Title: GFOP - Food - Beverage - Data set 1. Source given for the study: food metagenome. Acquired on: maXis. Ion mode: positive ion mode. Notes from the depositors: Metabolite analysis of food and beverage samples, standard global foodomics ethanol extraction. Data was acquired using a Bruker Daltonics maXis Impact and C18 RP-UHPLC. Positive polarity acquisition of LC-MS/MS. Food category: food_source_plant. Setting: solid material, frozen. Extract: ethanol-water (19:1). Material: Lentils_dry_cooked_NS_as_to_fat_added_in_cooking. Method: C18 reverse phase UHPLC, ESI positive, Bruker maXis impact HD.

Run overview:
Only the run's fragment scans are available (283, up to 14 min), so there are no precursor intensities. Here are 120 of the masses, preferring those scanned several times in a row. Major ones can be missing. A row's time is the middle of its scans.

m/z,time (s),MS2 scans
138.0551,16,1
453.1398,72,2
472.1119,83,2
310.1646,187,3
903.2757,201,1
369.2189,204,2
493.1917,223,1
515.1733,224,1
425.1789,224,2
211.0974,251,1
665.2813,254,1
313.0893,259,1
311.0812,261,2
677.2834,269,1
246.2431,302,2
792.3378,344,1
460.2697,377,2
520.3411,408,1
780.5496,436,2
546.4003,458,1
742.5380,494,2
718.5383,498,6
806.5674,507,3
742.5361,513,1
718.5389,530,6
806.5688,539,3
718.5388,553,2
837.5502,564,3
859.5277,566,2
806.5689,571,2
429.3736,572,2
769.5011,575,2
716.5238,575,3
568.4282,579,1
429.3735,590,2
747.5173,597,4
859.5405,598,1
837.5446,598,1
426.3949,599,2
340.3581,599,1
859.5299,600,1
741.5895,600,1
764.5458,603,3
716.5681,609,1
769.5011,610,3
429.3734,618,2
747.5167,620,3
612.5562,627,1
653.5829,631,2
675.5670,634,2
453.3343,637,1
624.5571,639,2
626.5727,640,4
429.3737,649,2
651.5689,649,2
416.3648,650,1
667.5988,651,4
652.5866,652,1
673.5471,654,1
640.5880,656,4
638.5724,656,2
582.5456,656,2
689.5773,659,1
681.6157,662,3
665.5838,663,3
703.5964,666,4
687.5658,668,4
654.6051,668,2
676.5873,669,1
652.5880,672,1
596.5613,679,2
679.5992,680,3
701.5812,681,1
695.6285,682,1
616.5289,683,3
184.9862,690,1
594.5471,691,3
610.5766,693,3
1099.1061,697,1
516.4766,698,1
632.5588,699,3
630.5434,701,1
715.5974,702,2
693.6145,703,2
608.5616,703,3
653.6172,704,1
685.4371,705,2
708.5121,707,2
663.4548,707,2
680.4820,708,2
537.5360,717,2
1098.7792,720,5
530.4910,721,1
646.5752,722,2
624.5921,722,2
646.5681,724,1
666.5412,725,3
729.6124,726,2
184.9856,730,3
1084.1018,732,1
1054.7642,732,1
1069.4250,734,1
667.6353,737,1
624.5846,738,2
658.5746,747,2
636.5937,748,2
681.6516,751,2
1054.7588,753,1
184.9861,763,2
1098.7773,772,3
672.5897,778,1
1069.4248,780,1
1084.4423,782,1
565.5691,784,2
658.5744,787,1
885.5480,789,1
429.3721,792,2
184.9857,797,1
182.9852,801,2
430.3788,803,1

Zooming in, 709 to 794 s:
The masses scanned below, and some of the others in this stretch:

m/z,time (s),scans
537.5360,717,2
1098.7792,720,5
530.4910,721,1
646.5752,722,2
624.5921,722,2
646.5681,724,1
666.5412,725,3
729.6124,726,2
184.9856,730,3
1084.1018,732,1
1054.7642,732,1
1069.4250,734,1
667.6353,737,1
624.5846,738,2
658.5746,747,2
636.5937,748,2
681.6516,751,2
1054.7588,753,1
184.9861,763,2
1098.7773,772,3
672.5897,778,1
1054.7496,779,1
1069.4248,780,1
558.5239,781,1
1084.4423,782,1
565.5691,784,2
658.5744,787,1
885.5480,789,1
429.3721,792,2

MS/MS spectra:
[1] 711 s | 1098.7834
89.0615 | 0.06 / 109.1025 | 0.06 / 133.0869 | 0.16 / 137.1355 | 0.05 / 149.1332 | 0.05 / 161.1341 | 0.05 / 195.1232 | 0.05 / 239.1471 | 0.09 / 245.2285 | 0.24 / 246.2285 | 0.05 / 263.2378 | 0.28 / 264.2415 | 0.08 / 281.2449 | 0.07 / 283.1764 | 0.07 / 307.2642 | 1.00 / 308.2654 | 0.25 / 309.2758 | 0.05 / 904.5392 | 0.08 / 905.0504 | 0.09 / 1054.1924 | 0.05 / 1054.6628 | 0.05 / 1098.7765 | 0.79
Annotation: Low-mass fragments fit 149.1332 C11H17+, 109.1025 C8H13+.

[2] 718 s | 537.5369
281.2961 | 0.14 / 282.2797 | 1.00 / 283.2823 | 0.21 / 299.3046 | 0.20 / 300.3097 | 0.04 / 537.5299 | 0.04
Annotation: Tentatively N-[2-(hexadecanoylamino)ethyl]hexadecanamide, CCCCCCCCCCCCCCCC(=O)NCCNC(=O)CCCCCCCCCCCCCCC or a related isomer (C34H68N2O2, [M+H]+). (p = 0.68). Class: Fatty Acyls.
Assigned peaks:
- m/z 281.2961 C18H37N2+
- m/z 282.2797 C18H36NO+
- m/z 299.3046 C18H39N2O+
- m/z 537.5299 C34H69N2O2+ precursor

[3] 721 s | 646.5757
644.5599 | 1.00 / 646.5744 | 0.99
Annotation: Tentative composition C41H76NO4+.

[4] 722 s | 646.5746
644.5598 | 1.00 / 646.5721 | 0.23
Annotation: Tentative composition C41H76NO4+. A better scan would help confirm this.

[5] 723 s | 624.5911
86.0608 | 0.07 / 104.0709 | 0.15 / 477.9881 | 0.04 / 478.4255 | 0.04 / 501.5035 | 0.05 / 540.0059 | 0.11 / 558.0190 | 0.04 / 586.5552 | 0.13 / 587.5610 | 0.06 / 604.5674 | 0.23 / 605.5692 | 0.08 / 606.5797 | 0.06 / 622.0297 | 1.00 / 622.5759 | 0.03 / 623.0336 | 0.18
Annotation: Low-mass fragments fit 104.0709 C4H10NO2+, 86.0608 C4H8NO+.

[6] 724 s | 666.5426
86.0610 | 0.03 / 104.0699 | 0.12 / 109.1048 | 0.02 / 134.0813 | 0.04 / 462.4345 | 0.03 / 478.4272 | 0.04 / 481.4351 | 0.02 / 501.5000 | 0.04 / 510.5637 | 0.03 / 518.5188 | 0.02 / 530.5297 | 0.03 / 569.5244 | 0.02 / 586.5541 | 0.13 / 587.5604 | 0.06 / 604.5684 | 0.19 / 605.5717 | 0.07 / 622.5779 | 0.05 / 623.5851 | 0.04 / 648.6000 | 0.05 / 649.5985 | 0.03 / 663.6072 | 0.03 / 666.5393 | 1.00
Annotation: Reads as inorganic or metal-containing ion. (p = 0.80)

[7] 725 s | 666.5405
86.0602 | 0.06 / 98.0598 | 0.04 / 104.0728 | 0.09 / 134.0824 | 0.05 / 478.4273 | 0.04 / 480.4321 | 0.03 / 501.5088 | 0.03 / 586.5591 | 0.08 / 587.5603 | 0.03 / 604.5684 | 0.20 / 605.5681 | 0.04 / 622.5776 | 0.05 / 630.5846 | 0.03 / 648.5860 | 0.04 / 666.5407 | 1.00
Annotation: Reads as inorganic or metal-containing ion. (p = 0.80)

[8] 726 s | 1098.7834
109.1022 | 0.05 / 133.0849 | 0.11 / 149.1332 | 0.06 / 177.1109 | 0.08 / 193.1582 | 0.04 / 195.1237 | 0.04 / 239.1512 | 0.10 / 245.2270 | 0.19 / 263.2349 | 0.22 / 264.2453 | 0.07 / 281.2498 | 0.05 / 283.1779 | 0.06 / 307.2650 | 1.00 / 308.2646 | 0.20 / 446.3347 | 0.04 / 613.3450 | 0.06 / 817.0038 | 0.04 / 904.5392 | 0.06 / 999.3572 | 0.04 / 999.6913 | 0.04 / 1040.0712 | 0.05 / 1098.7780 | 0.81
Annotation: Low-mass fragments fit 149.1332 C11H17+, 109.1022 C8H13+.

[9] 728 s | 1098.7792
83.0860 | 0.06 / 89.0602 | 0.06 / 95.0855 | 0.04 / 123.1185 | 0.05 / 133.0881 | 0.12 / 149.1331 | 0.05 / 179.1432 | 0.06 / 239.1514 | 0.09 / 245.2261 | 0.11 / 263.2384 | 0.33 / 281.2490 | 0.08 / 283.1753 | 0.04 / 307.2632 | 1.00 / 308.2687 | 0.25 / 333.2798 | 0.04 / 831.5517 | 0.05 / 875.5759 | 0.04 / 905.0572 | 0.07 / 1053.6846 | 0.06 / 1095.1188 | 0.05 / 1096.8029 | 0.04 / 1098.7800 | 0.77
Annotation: Low-mass fragments fit 149.1331 C11H17+, 89.0602 C4H9O2+, 83.0860 C6H11+.

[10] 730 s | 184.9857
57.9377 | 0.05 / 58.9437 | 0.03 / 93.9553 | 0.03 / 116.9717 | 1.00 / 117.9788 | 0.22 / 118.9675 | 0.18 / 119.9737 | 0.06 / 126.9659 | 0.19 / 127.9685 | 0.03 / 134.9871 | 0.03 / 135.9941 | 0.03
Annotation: Reads as inorganic or metal-containing ion. (p = 0.80)

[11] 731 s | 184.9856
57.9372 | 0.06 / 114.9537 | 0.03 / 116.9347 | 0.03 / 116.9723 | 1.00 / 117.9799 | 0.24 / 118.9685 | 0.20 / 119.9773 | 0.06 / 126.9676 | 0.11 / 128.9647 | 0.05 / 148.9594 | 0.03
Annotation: Reads as inorganic or metal-containing ion. (p = 0.80)

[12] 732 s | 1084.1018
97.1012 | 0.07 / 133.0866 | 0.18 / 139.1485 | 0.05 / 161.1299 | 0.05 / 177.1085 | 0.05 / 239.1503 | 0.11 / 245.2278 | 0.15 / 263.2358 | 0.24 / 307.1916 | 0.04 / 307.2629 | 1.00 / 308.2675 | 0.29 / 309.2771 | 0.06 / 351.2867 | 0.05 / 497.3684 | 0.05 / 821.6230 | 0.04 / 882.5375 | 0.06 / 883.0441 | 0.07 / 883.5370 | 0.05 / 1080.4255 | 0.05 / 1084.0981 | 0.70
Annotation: Low-mass fragments fit 139.1485 C10H19+, 97.1012 C7H13+.

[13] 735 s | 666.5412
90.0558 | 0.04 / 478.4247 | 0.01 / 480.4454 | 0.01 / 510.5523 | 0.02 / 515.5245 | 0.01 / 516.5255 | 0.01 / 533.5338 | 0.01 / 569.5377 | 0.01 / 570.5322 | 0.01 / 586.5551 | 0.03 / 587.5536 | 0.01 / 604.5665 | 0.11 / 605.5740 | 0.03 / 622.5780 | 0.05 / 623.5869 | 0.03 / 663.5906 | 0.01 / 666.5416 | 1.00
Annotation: Reads as inorganic or metal-containing ion. A better scan would help confirm this. (p = 0.76)

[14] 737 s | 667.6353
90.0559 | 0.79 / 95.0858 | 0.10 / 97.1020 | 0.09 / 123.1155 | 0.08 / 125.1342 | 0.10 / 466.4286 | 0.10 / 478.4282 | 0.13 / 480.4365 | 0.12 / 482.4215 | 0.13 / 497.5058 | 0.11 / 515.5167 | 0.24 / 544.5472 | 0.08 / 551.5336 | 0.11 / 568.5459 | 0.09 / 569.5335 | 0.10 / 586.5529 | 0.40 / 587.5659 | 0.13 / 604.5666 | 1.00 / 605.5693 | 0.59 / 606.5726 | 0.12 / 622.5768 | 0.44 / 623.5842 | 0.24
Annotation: Mass differences fit C2H7N to 622.5768. Low-mass fragments fit 97.1020 C7H13+, 95.0858 C7H11+, 90.0559 C3H8NO2+.

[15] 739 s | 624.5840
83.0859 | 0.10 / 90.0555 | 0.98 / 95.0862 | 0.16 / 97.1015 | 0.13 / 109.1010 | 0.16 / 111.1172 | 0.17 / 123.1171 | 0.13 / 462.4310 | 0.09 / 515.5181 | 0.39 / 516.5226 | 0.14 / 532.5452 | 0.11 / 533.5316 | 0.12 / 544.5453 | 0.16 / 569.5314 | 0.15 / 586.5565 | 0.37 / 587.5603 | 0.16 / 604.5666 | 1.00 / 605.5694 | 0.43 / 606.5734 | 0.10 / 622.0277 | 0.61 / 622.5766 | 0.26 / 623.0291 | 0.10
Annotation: Low-mass fragments fit 123.1171 C9H15+, 111.1172 C8H15+, 109.1010 C8H13+, 97.1015 C7H13+, 95.0862 C7H11+, 90.0555 C3H8NO2+, 83.0859 C6H11+.

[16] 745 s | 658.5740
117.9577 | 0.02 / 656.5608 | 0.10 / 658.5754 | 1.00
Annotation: Ion formula C40H77NNaO4+; adduct and structure open. This ion alone may not settle the call.

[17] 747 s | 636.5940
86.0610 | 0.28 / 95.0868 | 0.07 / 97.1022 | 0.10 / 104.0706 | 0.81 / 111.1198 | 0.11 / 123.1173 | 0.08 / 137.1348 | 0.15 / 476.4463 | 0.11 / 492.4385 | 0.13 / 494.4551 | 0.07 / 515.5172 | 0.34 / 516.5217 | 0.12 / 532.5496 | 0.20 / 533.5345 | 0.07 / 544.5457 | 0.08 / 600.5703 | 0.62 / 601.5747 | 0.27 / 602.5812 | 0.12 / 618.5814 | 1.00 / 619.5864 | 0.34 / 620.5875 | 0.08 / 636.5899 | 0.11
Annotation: Ion formula C40H78NO4+; adduct and structure open. (p = 0.99).
Assigned peaks:
- m/z 86.0610 C4H8NO+
- m/z 95.0868 C7H11+
- m/z 97.1022 C7H13+
- m/z 104.0706 C4H10NO2+
- m/z 123.1173 C9H15+
- m/z 476.4463 C31H58NO2+
- m/z 492.4385 C31H58NO3+
- m/z 494.4551 C31H60NO3+
- m/z 515.5172 C36H67O+
- m/z 532.5496 C36H70NO+
- m/z 544.5457 C37H70NO+ loss of C3H8O3
- m/z 600.5703 C40H74NO2+ loss of 2 H2O
- m/z 618.5814 C40H76NO3+ loss of H2O
- m/z 636.5899 C40H78NO4+ precursor

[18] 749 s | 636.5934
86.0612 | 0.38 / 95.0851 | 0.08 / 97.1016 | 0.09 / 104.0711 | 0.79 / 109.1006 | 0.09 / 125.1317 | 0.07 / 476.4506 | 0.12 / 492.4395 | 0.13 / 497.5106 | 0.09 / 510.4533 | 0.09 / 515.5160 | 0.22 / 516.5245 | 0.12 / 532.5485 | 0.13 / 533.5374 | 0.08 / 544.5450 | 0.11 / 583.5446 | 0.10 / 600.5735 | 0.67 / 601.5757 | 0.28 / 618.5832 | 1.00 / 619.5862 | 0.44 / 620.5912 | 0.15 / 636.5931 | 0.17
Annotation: Ion formula C40H78NO4+; adduct and structure open. (p = 0.99).
Assigned peaks:
- m/z 86.0612 C4H8NO+
- m/z 95.0851 C7H11+
- m/z 97.1016 C7H13+
- m/z 104.0711 C4H10NO2+
- m/z 109.1006 C8H13+
- m/z 125.1317 C9H17+
- m/z 476.4506 C31H58NO2+
- m/z 492.4395 C31H58NO3+
- m/z 510.4533 C31H60NO4+
- m/z 515.5160 C36H67O+
- m/z 532.5485 C36H70NO+
- m/z 544.5450 C37H70NO+ loss of C3H8O3
- m/z 583.5446 C40H71O2+ loss of 2 H2O + NH3
- m/z 600.5735 C40H74NO2+ loss of 2 H2O
- m/z 618.5832 C40H76NO3+ loss of H2O
- m/z 636.5931 C40H78NO4+ precursor

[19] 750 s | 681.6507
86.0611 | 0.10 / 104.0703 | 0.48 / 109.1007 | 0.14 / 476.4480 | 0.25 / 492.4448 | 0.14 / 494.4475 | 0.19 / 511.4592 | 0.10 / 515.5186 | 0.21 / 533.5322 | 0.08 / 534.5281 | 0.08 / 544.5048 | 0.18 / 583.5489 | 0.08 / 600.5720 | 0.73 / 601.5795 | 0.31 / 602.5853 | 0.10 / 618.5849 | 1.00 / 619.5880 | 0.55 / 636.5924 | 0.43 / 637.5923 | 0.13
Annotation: Mass differences fit C2H7N to 636.5924. Low-mass fragments fit 104.0703 C4H10NO2+, 86.0611 C4H8NO+. Tentative formulas, best first: C42H85N2O4+, score 0.45.

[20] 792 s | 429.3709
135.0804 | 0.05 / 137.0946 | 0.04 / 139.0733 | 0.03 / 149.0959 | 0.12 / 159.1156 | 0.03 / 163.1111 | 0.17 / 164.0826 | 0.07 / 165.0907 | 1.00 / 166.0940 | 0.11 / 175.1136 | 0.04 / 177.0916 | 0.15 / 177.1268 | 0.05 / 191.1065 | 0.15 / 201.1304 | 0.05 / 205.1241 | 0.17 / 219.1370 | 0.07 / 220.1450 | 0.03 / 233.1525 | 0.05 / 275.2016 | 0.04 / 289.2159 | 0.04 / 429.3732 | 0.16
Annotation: Ion formula C29H49O2+; adduct and structure open. (p = 0.99). Class: Prenol lipids.
Possible structures (probability):
- Cc1c(C)c2c(c(C)c1O)C=CC(C)(CCCC(C)CCCC(C)CCCC(C)C)O2 as [M+H]+ 0.12
- Tocopherylquinone, CC1=C(C)C(=O)C(CCC(C)(O)CCCC(C)CCCC(C)CCCC(C)C)=C(C)C1=O as [M+H-H2O]+ 0.09
- Cc1c(C)c2c(c(C)c1O)CCC(C)(CCCC(C)CCCC(C)CCCC(C)(C)O)O2 as [M+H-H2O]+ 0.04
- 13-hydroxy-alpha-tocopherol, Cc1c(C)c2c(c(C)c1O)CCC(C)(CCCC(C)CCCC(C)CCCC(C)CO)O2 as [M+H-H2O]+ 0.03
- none of these 0.72
Assigned peaks:
- m/z 135.0804 C9H11O+
- m/z 149.0959 C10H13O+
- m/z 163.1111 C11H15O+
- m/z 165.0907 C10H13O2+
- m/z 177.0916 C11H13O2+
- m/z 177.1268 C12H17O+
- m/z 191.1065 C12H15O2+
- m/z 205.1241 C13H17O2+
- m/z 219.1370 C14H19O2+
- m/z 233.1525 C15H21O2+
- m/z 275.2016 C18H27O2+
- m/z 429.3732 C29H49O2+ precursor

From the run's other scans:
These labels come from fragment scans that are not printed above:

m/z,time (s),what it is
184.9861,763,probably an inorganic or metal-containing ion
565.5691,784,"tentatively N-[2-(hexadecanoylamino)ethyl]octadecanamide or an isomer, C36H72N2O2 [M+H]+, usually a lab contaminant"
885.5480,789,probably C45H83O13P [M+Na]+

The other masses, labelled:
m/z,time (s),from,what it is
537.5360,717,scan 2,"tentatively N-[2-(hexadecanoylamino)ethyl]hexadecanamide or an isomer, C34H68N2O2 [M+H]+, usually a lab contaminant"
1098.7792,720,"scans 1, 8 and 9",unassigned
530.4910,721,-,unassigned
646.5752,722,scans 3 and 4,tentatively C41H76NO4+
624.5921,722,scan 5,unassigned
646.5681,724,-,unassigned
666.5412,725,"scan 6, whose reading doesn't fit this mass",unassigned
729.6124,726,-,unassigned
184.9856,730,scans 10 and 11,probably an inorganic or metal-containing ion
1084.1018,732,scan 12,unassigned
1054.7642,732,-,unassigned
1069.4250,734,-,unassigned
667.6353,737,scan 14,unassigned
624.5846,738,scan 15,unassigned
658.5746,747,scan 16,probably C40H77NNaO4+
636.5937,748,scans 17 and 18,C40H78NO4+
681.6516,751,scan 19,unassigned
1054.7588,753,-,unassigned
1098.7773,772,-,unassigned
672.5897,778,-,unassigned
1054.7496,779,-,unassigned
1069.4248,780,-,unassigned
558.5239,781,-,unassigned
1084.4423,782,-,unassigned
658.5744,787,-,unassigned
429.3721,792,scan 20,C29H49O2+